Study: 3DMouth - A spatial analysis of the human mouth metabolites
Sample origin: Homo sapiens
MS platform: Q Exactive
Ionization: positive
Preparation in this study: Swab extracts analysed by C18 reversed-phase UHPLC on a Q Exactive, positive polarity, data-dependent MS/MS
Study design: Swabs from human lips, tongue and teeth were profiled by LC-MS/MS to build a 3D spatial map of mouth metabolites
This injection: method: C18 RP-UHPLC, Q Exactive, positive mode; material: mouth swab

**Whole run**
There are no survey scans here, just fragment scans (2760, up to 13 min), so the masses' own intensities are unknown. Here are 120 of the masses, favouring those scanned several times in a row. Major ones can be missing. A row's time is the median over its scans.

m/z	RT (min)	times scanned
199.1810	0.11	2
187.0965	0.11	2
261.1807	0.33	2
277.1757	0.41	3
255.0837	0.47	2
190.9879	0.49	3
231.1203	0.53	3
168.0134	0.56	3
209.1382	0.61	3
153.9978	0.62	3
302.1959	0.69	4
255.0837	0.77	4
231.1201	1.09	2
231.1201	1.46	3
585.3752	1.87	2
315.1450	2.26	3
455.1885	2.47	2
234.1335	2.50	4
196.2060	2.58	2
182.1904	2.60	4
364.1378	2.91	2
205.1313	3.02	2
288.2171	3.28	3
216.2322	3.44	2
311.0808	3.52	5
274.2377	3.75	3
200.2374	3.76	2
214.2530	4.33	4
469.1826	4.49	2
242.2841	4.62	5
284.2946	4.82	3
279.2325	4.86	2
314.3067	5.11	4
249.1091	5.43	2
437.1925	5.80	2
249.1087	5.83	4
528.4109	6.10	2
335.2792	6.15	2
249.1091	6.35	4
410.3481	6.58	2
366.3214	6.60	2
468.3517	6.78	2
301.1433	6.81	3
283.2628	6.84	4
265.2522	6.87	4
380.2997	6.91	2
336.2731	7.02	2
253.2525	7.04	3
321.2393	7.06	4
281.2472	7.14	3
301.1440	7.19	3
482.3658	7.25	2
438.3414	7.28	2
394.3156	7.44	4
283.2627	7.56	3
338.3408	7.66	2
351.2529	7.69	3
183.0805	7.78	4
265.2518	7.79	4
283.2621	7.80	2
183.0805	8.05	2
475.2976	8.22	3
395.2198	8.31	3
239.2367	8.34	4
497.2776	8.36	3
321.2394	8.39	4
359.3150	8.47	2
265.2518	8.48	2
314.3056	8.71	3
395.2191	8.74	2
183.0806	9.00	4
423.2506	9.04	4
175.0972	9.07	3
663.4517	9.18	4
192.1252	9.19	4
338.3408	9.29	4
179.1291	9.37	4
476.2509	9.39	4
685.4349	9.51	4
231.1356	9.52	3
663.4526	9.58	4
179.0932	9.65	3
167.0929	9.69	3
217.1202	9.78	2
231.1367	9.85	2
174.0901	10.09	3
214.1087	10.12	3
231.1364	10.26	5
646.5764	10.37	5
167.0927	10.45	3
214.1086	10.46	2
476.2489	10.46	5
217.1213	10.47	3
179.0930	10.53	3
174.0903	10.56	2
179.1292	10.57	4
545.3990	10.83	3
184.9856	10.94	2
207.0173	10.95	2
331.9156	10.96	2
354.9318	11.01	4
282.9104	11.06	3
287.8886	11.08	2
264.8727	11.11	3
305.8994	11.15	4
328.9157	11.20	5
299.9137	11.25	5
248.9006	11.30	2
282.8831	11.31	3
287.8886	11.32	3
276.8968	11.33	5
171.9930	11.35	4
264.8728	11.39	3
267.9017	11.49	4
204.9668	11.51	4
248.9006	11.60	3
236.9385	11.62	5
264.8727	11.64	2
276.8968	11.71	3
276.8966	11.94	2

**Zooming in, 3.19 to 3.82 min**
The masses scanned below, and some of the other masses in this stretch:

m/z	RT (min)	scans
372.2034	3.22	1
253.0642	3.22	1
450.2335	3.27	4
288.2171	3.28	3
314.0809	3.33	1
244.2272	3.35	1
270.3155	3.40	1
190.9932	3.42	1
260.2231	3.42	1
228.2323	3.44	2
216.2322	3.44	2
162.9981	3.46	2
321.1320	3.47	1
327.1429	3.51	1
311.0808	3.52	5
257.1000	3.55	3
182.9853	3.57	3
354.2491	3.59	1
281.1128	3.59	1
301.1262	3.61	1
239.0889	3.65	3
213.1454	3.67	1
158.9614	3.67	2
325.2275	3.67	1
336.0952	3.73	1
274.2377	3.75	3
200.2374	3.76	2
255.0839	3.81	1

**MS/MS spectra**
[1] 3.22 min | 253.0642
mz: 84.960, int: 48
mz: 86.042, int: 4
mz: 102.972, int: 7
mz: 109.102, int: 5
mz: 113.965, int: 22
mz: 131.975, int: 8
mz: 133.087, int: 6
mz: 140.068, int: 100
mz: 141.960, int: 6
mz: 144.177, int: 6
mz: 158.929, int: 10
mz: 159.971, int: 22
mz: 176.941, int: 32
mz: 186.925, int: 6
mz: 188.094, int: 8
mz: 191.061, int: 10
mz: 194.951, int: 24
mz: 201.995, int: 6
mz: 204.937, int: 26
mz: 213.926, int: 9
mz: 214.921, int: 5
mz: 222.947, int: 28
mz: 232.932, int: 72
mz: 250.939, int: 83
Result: Fragments with one fitting formula: 109.102 C8H13+. No confident formula. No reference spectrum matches.

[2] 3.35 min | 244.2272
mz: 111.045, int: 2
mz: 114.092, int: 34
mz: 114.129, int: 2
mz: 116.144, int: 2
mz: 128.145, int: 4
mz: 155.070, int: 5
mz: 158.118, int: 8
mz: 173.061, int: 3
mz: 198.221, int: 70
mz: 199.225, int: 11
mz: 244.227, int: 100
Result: C14H30NO2+; most likely C14H29NO2 as [M+H]+. No structure assigned. Likely class: Carboxylic acids and derivatives. This scan alone may not settle the call.
Peak assignments: 244.227 C14H30NO2+ precursor | 198.221 C13H28N+ (loss of CH2O2) | 158.118 C8H16NO2+ (loss of C6H14) | 128.145 C8H18N+ (loss of C6H12O2) | 114.092 C6H12NO+ (loss of C8H18O)

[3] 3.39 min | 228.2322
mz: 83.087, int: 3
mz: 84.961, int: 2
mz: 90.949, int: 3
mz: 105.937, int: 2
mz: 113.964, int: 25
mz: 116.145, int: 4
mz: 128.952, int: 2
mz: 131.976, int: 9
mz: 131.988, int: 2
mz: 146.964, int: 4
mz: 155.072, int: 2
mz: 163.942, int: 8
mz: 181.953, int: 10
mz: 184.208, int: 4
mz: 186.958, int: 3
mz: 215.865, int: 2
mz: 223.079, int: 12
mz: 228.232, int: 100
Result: Tentative composition C14H30NO+. This scan alone may not settle the call.

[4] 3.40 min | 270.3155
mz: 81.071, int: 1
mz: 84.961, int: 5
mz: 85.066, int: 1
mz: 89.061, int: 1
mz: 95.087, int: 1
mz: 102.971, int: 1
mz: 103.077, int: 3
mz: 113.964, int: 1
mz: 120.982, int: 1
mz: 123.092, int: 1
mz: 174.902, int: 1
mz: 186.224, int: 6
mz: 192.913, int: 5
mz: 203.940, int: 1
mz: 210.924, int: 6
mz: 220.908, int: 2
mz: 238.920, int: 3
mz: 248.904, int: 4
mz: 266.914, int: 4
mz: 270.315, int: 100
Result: Tentative composition C18H40N+. This scan alone may not settle the call.

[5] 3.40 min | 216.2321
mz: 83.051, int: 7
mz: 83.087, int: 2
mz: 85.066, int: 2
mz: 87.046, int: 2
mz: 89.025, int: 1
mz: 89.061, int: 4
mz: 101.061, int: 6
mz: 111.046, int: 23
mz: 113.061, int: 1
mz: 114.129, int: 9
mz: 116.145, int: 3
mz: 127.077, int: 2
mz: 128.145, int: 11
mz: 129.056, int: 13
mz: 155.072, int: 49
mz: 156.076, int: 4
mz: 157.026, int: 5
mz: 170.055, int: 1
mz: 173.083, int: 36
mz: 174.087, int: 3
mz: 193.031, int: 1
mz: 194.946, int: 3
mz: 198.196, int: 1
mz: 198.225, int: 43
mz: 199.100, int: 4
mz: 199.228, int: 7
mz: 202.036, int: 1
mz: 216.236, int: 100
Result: Fragments with one fitting formula: 128.145 C8H18N+, 116.145 C7H18N+, 114.129 C7H16N+. No confident formula. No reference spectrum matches.

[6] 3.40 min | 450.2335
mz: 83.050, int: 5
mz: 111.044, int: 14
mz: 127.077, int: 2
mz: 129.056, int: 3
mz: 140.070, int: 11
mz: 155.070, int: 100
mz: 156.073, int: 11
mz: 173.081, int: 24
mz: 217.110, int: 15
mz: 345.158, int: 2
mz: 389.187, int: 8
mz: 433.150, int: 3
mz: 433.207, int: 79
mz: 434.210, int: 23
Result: Likely 1,4,7,14,17,20-hexaoxacyclohexacosane-8,13,21,26-tetrone, O=C1CCCCC(=O)OCCOCCOC(=O)CCCCC(=O)OCCOCCO1 (C20H32O10, [M+NH4]+).
Peak assignments: 433.207 C20H33O10+ (loss of NH3) | 173.081 C8H13O4+ | 155.070 C8H11O3+ | 111.044 C6H7O2+ | 83.050 C5H7O+
Ranked candidates for C20H32O10 [M+NH4]+: 1,4,7,14,17,20-hexaoxacyclohexacosane-8,13,21,26-tetrone, O=C1CCCCC(=O)OCCOCCOC(=O)CCCCC(=O)OCCOCCO1 (0.73) | not listed (0.27)

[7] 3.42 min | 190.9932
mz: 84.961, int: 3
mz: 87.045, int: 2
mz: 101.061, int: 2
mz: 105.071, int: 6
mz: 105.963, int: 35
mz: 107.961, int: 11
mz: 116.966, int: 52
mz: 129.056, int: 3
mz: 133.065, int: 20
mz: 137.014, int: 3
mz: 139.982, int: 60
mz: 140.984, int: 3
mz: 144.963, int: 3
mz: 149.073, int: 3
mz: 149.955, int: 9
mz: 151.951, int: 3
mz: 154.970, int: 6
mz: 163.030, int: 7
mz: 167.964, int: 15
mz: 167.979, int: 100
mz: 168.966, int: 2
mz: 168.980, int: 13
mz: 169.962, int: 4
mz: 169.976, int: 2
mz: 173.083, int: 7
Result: Likely inorganic or metal-containing ion.

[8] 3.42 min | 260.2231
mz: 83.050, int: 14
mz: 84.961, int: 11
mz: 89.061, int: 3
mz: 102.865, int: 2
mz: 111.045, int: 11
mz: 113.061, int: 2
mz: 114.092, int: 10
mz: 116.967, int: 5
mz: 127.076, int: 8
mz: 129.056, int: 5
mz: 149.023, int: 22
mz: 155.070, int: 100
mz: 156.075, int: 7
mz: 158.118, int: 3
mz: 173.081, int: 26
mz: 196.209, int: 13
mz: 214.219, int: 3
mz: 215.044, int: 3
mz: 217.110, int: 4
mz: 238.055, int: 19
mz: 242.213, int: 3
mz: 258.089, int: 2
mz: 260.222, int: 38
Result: Tentative composition C14H30NO3+. This scan alone may not settle the call. Much of the strong signal is not assigned to this ion.

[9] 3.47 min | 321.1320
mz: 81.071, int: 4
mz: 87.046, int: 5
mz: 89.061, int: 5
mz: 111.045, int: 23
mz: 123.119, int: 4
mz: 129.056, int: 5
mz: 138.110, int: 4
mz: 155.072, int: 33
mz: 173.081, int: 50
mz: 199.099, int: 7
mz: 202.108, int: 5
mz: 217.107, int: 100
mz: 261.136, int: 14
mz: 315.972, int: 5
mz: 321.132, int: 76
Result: Tentative formulas, best first: C17H21O6+ 0.40; C15H22NaO6+ 0.10. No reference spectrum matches.

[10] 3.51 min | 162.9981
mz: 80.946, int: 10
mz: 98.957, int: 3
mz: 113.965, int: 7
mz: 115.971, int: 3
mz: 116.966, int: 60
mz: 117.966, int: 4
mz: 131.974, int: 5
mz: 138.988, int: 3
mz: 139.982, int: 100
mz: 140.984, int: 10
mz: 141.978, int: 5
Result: Likely inorganic or metal-containing ion.

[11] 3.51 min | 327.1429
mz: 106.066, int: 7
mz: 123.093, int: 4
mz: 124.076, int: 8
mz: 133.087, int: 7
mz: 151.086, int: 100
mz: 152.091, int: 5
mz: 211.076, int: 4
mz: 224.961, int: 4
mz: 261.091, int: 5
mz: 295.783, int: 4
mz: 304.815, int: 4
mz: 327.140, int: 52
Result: Composition C14H24NaO7+; not identified further. Another ion of the same compound would help confirm this. Much of the strong signal is not assigned to this ion.

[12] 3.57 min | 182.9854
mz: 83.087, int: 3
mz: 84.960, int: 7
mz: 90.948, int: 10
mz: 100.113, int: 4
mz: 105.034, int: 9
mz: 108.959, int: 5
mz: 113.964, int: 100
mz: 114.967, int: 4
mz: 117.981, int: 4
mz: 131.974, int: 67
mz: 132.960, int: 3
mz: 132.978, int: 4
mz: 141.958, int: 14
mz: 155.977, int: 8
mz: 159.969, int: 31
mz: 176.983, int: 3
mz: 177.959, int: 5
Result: Likely inorganic or metal-containing ion.

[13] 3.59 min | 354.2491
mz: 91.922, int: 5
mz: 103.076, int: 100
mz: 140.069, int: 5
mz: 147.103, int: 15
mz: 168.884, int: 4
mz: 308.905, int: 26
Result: C16H36NO7+; most likely C16H32O7 as [M+NH4]+. No structure assigned. Likely class: Organooxygen compounds. This scan alone may not settle the call.
Peak assignments: 147.103 C7H15O3+ | 103.076 C5H11O2+

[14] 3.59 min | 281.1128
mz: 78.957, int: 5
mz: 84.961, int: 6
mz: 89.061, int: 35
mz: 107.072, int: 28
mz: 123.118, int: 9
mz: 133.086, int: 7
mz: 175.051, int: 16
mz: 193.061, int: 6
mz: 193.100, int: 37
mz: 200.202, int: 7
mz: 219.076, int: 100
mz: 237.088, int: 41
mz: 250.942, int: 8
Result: Fragments with one fitting formula: 123.118 C9H15+, 89.061 C4H9O2+. No confident formula. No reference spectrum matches.

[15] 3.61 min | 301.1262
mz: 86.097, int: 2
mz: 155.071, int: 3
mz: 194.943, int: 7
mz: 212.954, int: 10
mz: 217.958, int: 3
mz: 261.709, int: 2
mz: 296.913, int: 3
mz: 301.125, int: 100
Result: Losses from the precursor: C6H10O4 to 155.071. Fragments with one fitting formula: 86.097 C5H12N+. No confident formula. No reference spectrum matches.

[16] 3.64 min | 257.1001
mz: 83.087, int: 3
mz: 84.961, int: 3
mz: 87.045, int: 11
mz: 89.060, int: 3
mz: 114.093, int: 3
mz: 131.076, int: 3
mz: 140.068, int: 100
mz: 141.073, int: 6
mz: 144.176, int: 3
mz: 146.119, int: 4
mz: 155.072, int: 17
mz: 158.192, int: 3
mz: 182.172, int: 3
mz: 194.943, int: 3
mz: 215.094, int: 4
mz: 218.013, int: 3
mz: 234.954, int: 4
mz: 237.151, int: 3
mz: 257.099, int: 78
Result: Composition C10H18NaO6+; not identified further. Another ion of the same compound would help confirm this.

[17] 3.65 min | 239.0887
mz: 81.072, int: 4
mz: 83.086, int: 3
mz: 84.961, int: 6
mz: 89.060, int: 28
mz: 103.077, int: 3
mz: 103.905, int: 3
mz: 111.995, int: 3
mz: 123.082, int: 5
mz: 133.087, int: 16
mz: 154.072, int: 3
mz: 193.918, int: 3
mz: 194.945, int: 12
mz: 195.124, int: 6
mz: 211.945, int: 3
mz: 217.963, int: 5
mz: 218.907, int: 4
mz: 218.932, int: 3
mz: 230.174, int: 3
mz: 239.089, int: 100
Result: [M+Na]+ of C10H16O5; best candidate, uncertain: Lactone G (AA-DEG), O=C1CCCCC(=O)OCCOCCO1. Another ion of the same compound would help confirm this.
Peak assignments: 239.089 C10H16NaO5+ precursor | 133.087 C6H13O3+ (loss of C4H3NaO2) | 123.082 C8H11O+ (loss of C2H5NaO4) | 103.077 C5H11O2+ (loss of C5H5NaO3) | 89.060 C4H9O2+ (loss of C6H7NaO3) | 83.086 C6H11+ (loss of C4H5NaO5) | 81.072 C6H9+ (loss of C4H7NaO5)

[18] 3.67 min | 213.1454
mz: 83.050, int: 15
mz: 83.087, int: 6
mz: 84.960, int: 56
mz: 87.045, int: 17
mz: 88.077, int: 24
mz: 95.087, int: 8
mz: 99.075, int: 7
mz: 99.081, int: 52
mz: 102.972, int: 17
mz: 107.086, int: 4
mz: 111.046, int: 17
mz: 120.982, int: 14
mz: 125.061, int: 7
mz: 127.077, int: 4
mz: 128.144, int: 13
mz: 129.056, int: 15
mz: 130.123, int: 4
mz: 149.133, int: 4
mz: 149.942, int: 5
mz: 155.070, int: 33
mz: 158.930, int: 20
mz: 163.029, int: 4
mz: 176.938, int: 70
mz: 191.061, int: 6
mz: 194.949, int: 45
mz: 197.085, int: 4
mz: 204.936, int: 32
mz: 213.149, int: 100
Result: No confident formula. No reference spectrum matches.

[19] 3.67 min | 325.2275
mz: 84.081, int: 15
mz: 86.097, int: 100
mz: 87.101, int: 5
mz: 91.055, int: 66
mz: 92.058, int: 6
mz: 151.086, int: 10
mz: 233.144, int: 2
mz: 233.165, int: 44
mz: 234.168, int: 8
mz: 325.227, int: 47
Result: Likely Denatonium, CC[N+](CC)(CC(=O)Nc1c(C)cccc1C)Cc1ccccc1 (C21H29N2O, [M]+).
Peak assignments: 325.227 C21H29N2O+ precursor | 233.165 C14H21N2O+ (loss of C7H8) | 151.086 C8H11N2O+ (loss of C13H18) | 91.055 C7H7+ benzyl/tropylium | 86.097 C5H12N+ | 84.081 C5H10N+
Ranked candidates for C21H29N2O [M]+: Denatonium, CC[N+](CC)(CC(=O)Nc1c(C)cccc1C)Cc1ccccc1 (0.90) | not listed (0.10)

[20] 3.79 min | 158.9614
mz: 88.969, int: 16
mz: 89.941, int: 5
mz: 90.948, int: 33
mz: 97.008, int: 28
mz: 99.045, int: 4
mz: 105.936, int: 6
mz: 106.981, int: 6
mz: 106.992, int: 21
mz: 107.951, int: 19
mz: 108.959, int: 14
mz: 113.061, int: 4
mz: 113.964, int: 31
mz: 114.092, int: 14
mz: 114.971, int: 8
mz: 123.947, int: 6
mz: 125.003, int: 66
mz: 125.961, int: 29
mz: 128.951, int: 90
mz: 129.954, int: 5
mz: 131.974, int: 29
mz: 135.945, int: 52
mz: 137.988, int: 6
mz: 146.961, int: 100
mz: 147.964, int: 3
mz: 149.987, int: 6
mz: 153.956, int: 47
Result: Likely salt cluster ion.

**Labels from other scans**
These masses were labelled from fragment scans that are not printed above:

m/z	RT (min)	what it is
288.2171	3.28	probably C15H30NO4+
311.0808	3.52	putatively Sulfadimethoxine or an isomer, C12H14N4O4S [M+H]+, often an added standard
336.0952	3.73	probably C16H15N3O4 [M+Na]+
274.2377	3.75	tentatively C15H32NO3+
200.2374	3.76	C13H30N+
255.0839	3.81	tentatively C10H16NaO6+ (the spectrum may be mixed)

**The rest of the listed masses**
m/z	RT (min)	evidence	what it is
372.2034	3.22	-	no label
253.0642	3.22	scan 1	no label
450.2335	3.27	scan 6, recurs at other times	likely 1,4,7,14,17,20-hexaoxacyclohexacosane-8,13,21,26-tetrone, C20H32O10 [M+NH4]+, usually a lab contaminant (perhaps background, or a peak's tail)
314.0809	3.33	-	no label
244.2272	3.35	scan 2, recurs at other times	probably C14H29NO2 [M+H]+ (perhaps background, or a peak's tail)
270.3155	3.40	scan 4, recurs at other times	tentatively C18H40N+ (perhaps background, or a peak's tail)
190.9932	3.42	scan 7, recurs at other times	probably an inorganic or metal-containing ion (perhaps background, or a peak's tail)
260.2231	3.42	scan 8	tentatively C14H30NO3+ (the spectrum may be mixed)
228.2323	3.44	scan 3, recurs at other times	tentatively C14H30NO+ (perhaps background, or a peak's tail)
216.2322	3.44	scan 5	no label
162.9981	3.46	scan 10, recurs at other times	probably an inorganic or metal-containing ion (perhaps background, or a peak's tail)
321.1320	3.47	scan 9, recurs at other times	no label (perhaps background, or a peak's tail)
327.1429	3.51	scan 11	probably C14H24NaO7+ (the spectrum may be mixed)
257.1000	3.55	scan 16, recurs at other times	probably C10H18NaO6+ (perhaps background, or a peak's tail)
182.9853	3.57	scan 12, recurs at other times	probably an inorganic or metal-containing ion (perhaps background, or a peak's tail)
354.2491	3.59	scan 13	probably C16H32O7 [M+NH4]+
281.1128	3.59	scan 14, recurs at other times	no label (perhaps background, or a peak's tail)
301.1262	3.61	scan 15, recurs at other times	no label (perhaps background, or a peak's tail)
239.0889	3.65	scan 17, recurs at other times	tentatively Lactone G (AA-DEG), C10H16O5 [M+Na]+, usually a lab contaminant (perhaps background, or a peak's tail)
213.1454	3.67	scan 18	no label
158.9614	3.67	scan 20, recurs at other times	probably a salt cluster ion (perhaps background, or a peak's tail)
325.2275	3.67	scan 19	likely Denatonium, C21H29N2O [M]+, usually a lab contaminant